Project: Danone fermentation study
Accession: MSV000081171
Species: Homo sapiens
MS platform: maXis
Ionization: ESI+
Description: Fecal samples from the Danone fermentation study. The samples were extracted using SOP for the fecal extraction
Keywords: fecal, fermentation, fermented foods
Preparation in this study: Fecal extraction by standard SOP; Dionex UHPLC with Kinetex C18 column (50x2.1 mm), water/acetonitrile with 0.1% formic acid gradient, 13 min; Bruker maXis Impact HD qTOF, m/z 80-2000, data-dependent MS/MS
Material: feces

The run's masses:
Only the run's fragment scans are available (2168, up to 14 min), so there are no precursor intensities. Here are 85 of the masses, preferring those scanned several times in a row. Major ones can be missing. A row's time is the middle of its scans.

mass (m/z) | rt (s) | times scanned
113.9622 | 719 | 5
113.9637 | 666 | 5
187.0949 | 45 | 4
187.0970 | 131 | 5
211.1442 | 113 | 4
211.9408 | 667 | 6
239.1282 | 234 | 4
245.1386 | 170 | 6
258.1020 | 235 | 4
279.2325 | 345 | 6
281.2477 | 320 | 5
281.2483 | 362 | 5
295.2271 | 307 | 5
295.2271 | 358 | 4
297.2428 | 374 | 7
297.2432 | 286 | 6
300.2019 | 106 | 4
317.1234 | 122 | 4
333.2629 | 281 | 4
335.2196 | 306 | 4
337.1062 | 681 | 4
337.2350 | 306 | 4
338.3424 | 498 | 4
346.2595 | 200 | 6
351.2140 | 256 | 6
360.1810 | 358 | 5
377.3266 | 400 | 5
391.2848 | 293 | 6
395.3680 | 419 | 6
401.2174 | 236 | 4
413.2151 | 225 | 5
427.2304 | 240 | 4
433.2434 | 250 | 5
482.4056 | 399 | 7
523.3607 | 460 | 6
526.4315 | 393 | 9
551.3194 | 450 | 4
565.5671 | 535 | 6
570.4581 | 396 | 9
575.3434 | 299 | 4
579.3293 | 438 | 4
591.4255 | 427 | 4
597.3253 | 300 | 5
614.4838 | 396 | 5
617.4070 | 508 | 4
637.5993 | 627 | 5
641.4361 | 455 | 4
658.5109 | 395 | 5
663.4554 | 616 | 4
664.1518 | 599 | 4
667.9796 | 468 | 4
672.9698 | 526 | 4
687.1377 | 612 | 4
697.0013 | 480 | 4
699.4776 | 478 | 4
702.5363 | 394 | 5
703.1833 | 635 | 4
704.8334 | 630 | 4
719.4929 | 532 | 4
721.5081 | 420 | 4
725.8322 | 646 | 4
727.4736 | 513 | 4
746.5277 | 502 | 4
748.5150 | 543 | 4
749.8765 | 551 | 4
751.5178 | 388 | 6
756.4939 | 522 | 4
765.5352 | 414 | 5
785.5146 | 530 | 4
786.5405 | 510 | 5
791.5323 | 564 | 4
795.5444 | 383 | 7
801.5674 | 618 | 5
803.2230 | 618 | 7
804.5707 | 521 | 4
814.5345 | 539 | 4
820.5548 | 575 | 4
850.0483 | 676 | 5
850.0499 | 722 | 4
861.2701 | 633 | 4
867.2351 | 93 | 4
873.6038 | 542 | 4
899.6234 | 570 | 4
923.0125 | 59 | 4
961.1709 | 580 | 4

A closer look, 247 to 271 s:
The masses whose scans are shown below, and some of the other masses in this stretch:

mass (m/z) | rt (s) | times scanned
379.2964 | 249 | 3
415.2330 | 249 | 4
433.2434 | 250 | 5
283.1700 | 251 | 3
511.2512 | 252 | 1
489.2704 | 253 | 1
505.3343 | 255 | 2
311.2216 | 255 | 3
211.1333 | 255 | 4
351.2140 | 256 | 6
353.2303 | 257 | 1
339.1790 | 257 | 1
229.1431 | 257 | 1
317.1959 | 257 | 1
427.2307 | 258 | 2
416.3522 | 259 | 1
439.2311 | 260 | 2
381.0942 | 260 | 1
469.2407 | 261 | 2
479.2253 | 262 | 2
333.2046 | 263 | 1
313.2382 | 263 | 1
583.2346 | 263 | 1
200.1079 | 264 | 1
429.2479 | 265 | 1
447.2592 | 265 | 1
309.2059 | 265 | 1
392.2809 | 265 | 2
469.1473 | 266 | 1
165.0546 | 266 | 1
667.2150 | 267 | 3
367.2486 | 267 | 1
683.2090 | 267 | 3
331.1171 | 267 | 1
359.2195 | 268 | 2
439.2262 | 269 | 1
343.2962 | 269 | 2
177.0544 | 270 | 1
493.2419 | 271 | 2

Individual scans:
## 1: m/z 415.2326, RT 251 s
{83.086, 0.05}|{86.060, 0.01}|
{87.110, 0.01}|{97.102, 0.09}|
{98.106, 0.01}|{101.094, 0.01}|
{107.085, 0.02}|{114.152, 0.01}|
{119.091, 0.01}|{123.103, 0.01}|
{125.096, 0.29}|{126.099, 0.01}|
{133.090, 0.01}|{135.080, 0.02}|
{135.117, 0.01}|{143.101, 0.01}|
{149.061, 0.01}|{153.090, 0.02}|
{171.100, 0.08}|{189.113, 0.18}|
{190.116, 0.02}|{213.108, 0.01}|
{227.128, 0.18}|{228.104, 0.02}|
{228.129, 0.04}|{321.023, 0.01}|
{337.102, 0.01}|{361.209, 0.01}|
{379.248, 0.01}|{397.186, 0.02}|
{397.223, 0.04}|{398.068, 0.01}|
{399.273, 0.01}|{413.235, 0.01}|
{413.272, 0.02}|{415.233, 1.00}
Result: Ion formula C21H35O8+; adduct and structure open.
Annotated peaks: 83.086: C6H11+; 97.102: C7H13+; 107.085: C8H11+; 125.096: C8H13O+; 135.080: C9H11O+; 135.117: C10H15+; 153.090: C9H13O2+; 189.113: C9H17O4+; 227.128: C12H19O4+ (C9H16O4 lost); 397.223: C21H33O7+ (H2O lost); 415.233: C21H35O8+ (precursor)

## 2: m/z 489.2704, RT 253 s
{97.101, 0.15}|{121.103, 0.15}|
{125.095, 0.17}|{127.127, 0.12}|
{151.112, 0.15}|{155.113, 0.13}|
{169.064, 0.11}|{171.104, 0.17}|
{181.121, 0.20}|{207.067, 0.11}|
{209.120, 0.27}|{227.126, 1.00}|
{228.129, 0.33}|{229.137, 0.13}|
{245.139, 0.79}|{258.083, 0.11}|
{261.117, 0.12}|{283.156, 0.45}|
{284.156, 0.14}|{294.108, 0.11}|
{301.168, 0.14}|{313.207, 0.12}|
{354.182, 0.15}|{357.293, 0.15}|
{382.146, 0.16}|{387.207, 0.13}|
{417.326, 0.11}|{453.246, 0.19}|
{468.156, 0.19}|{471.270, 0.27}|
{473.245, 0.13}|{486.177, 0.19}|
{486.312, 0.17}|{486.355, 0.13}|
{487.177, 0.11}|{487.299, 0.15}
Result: The ion at 245.139 would be the monomer if this is a proton-bound dimer. By mass alone: 151.112 C10H15O+, 97.101 C7H13+.

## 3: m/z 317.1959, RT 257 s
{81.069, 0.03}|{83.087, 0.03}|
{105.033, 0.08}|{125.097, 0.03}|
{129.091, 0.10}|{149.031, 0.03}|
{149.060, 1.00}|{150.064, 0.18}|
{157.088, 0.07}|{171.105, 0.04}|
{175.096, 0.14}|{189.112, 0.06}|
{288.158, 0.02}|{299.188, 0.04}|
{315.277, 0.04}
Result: Tentative formulas, best first: C16H29O6+, score 0.85. The first would be C16H28O6 as [M+H]+. Under C16H29O6+: assigned product ions: 189.112 C9H17O4+, 149.060 C9H9O2+, 129.091 C7H13O2+, 105.033 C7H5O+.

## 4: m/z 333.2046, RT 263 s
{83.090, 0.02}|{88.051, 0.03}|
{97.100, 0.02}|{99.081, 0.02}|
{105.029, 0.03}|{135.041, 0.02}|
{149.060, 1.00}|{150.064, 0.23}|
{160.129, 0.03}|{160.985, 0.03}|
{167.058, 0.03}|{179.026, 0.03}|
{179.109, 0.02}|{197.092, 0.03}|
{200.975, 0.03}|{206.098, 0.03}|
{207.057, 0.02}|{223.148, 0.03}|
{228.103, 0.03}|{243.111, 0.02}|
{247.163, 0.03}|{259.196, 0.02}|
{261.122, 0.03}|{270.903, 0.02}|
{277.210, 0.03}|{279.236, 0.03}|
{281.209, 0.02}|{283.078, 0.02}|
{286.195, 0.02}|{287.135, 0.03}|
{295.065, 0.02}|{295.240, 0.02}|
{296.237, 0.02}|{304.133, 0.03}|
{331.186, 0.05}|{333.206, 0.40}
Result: Ion formula C20H29O4+; adduct and structure open. A better scan would help confirm this.
Annotated peaks: 149.060: C9H9O2+ (C11H20O2 lost); 333.206: C20H29O4+ (precursor)

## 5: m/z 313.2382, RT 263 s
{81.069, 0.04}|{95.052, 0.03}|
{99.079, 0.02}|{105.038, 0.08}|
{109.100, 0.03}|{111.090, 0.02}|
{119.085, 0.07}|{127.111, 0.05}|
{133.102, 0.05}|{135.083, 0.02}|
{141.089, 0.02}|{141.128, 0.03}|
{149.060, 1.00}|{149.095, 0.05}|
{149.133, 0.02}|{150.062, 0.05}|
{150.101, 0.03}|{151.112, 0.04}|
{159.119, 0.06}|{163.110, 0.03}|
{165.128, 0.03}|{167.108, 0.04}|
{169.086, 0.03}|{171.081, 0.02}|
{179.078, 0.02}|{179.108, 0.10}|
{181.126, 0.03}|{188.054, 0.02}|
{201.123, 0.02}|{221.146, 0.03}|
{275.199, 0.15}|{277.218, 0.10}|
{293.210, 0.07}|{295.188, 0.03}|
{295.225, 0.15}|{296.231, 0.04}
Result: Ion formula probably C18H33O4+.
Annotated peaks: 81.069: C6H9+; 119.085: C9H11+; 127.111: C8H15O+ (C10H18O3 lost); 133.102: C10H13+; 149.060: C9H9O2+; 151.112: C10H15O+ (C8H18O3 lost)

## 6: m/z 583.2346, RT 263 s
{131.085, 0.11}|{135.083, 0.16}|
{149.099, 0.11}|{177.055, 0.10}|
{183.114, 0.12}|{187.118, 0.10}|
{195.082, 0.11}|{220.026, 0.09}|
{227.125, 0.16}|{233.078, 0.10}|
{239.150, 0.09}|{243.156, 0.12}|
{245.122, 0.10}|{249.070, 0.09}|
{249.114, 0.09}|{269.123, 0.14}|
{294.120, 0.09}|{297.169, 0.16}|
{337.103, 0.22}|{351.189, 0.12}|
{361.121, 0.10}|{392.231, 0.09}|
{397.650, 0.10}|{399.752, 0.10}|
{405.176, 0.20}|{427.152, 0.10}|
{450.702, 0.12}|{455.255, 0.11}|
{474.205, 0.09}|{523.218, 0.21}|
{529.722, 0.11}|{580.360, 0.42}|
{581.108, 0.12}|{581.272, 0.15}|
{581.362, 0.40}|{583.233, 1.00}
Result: Ion formula probably C26H40NaO13+. A better scan would help confirm this.

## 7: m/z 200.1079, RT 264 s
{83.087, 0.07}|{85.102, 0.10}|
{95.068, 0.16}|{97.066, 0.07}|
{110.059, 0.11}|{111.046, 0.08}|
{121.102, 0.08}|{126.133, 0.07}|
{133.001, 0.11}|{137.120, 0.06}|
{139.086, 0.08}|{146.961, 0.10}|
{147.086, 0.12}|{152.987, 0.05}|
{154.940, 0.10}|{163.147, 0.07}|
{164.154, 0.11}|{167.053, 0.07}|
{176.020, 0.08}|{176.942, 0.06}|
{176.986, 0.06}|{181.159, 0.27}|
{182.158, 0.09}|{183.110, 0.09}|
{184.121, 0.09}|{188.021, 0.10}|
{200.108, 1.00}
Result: Ion formula probably C13H14NO+. A better scan would help confirm this.

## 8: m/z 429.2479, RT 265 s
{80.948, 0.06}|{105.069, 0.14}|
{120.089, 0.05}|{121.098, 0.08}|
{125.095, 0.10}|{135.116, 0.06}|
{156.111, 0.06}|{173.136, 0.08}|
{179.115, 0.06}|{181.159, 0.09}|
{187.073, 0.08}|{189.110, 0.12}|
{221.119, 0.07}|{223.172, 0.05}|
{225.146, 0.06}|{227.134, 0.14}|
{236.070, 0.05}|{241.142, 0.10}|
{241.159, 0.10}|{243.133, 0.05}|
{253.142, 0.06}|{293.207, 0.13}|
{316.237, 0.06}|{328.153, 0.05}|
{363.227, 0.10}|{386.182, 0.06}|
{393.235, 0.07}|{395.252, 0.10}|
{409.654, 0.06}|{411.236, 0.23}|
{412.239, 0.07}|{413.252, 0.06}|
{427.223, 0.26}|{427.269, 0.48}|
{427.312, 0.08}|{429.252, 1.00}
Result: Mass differences fit H2O to 411.236.

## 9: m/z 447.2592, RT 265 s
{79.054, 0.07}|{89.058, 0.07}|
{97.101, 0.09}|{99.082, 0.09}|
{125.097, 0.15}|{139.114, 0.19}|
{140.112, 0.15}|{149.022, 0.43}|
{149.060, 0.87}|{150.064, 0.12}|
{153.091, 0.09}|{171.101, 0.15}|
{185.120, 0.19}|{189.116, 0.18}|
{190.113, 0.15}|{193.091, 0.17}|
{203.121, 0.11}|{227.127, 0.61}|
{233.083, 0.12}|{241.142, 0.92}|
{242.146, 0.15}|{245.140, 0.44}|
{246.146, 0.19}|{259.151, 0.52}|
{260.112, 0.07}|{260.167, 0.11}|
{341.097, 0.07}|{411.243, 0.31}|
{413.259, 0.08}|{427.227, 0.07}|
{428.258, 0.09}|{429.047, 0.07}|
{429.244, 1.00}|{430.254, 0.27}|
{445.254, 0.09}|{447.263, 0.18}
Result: Ion formula C22H39O9+; adduct and structure open. A better scan would help confirm this.

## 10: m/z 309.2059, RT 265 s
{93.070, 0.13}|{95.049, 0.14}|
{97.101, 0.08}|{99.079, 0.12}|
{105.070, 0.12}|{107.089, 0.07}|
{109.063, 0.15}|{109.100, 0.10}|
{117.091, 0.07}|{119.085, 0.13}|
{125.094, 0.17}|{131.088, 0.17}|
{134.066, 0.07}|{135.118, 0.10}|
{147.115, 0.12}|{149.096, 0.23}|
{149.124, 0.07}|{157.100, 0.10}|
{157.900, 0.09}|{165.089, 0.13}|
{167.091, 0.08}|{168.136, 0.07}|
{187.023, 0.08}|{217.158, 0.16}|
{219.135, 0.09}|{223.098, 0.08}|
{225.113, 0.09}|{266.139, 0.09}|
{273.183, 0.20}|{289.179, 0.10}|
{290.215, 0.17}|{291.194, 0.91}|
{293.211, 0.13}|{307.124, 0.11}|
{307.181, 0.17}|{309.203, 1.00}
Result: By mass alone: 149.096 C10H13O+, 119.085 C9H11+, 117.091 C6H13O2+, 105.070 C8H9+, 97.101 C7H13+, 93.070 C7H9+.

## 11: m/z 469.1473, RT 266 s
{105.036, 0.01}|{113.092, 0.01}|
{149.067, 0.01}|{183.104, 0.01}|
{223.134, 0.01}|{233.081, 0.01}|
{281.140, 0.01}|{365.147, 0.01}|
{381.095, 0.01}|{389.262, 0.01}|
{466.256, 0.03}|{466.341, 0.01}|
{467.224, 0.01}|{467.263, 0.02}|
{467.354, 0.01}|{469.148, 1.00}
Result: Ion formula C23H26NaO9+; adduct and structure open. A better scan would help confirm this.

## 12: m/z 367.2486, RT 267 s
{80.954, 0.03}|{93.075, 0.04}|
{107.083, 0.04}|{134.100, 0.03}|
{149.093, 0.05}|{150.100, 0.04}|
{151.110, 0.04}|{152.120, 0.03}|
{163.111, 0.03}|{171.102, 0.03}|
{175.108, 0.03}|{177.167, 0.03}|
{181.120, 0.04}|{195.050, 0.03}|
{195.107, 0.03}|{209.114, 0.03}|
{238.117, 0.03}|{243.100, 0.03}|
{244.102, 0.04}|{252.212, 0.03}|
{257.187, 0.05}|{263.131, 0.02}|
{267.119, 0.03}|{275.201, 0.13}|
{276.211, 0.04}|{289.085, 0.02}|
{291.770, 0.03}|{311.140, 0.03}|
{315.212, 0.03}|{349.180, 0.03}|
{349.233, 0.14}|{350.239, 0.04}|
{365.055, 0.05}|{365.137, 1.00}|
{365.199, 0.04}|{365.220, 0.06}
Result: Ion formula probably C21H35O5+. A better scan would help confirm this. Much of the strong signal is not assigned to this ion.

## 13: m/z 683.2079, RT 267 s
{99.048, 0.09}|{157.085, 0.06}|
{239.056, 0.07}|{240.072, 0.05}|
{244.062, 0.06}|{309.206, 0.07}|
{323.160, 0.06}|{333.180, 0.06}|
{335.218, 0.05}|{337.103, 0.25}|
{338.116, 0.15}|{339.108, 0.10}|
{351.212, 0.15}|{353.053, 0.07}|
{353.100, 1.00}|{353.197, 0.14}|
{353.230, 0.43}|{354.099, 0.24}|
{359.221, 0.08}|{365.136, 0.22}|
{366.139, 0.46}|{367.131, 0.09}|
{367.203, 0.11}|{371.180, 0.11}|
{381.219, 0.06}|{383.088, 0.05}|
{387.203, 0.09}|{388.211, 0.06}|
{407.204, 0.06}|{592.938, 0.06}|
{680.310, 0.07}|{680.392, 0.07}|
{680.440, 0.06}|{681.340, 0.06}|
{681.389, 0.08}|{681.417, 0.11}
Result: Ion formula probably C36H36NaO12+. A better scan would help confirm this.
Annotated peaks: 239.056: C11H11O6+; 338.116: C20H18O5+•; 339.108: C16H19O8+; 351.212: C27H27+; 353.100: C18H18NaO6+; 365.136: C20H22NaO5+; 367.131: C23H20NaO3+; 367.203: C25H28NaO+; 371.180: C29H23+; 381.219: C26H30NaO+; 383.088: C22H16NaO5+

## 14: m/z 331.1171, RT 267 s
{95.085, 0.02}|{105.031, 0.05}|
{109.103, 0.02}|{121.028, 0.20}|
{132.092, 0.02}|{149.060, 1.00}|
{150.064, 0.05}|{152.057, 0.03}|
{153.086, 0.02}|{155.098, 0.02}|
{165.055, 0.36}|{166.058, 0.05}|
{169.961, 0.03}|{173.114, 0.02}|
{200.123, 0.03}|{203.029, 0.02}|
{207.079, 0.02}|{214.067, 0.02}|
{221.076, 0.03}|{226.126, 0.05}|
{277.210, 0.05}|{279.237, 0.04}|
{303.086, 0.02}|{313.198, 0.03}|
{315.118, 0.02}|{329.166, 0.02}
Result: C18H19O6+; most likely C18H18O6 as [M+H]+. No structure assigned. Class: Benzene and substituted derivatives.
Possible structures for C18H18O6 [M+H]+ (probability): O=C(OCCOCCOC(=O)c1ccc(O)cc1)c1ccccc1 (in silico) 0.16; O=C(OCCOCCOC(=O)c1ccccc1O)c1ccccc1 (in silico) 0.03; other 0.81
Annotated peaks: 121.028: C7H5O2+; 149.060: C9H9O2+ (C9H10O4 lost); 165.055: C9H9O3+ (C9H10O3 lost)

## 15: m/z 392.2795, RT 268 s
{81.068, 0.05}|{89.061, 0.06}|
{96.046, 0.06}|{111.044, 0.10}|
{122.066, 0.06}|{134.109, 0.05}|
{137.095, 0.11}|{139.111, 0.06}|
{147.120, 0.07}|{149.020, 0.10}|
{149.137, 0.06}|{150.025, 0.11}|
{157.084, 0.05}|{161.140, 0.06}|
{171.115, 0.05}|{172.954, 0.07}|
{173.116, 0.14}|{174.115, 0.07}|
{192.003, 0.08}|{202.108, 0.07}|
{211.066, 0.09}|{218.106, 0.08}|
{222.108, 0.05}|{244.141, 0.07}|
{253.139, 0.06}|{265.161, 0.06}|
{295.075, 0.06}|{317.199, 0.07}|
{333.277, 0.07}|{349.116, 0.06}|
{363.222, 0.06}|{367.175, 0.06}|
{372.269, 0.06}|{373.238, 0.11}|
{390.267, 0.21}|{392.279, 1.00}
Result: Ion formula probably C23H38NO4+.

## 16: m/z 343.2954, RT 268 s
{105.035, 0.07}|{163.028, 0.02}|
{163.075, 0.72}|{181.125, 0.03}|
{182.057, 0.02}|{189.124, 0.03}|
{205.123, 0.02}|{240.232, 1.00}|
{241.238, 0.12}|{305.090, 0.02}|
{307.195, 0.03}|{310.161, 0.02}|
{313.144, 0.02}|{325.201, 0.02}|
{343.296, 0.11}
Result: Ion formula probably C19H39N2O3+. A better scan would help confirm this.
Annotated peaks: 163.075: C10H11O2+; 240.232: C15H30NO+ (C4H9NO2 lost); 343.296: C19H39N2O3+ (precursor)

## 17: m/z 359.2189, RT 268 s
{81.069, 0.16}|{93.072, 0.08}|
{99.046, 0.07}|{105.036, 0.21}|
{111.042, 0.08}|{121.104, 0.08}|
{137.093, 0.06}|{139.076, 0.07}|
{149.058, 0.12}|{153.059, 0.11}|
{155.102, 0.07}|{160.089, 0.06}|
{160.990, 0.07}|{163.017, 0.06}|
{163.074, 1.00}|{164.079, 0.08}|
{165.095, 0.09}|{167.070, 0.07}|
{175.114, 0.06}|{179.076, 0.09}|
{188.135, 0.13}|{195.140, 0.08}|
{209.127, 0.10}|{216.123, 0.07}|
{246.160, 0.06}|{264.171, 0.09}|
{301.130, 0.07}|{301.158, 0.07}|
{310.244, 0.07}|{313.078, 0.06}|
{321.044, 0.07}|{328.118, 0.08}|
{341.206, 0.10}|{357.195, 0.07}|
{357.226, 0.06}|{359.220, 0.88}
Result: Ion formula probably C20H32NaO4+. A better scan would help confirm this.

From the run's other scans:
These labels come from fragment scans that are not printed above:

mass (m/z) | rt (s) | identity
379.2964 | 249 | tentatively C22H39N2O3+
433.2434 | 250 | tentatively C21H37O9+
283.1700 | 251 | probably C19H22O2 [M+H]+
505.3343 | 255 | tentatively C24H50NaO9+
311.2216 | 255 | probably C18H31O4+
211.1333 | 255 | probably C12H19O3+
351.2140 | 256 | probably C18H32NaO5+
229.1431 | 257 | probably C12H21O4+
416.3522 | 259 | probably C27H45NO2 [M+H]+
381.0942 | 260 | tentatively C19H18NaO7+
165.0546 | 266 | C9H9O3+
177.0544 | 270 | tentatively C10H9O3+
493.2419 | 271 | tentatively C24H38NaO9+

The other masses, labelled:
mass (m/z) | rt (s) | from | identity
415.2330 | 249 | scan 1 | C21H35O8+
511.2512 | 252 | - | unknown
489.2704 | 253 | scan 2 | unknown
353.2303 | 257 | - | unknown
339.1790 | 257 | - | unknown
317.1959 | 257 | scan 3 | unknown
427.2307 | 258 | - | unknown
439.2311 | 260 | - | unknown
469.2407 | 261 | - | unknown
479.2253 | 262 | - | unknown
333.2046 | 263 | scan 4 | probably C20H29O4+
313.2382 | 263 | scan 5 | tentatively C18H33O4+
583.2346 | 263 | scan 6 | tentatively C26H40NaO13+
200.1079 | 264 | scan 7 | tentatively C13H14NO+
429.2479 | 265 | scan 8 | unknown
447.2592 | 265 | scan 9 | probably C22H39O9+
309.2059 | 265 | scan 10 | unknown
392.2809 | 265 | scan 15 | tentatively C23H38NO4+
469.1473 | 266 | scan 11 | probably C23H26NaO9+
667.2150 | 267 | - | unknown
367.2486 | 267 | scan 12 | tentatively C21H35O5+ (the spectrum may be mixed)
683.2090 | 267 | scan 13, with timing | probably [2M+Na]+ of the molecule that gives 331.1171 (C18H18O6)
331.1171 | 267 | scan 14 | probably C18H18O6 [M+H]+
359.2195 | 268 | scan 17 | tentatively C20H32NaO4+
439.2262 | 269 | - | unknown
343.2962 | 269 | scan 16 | tentatively C19H39N2O3+

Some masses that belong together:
- At 267 s, 2 masses probably come from one molecule, C18H18O6: 331.1171 [M+H]+ and 683.2090 [2M+Na]+.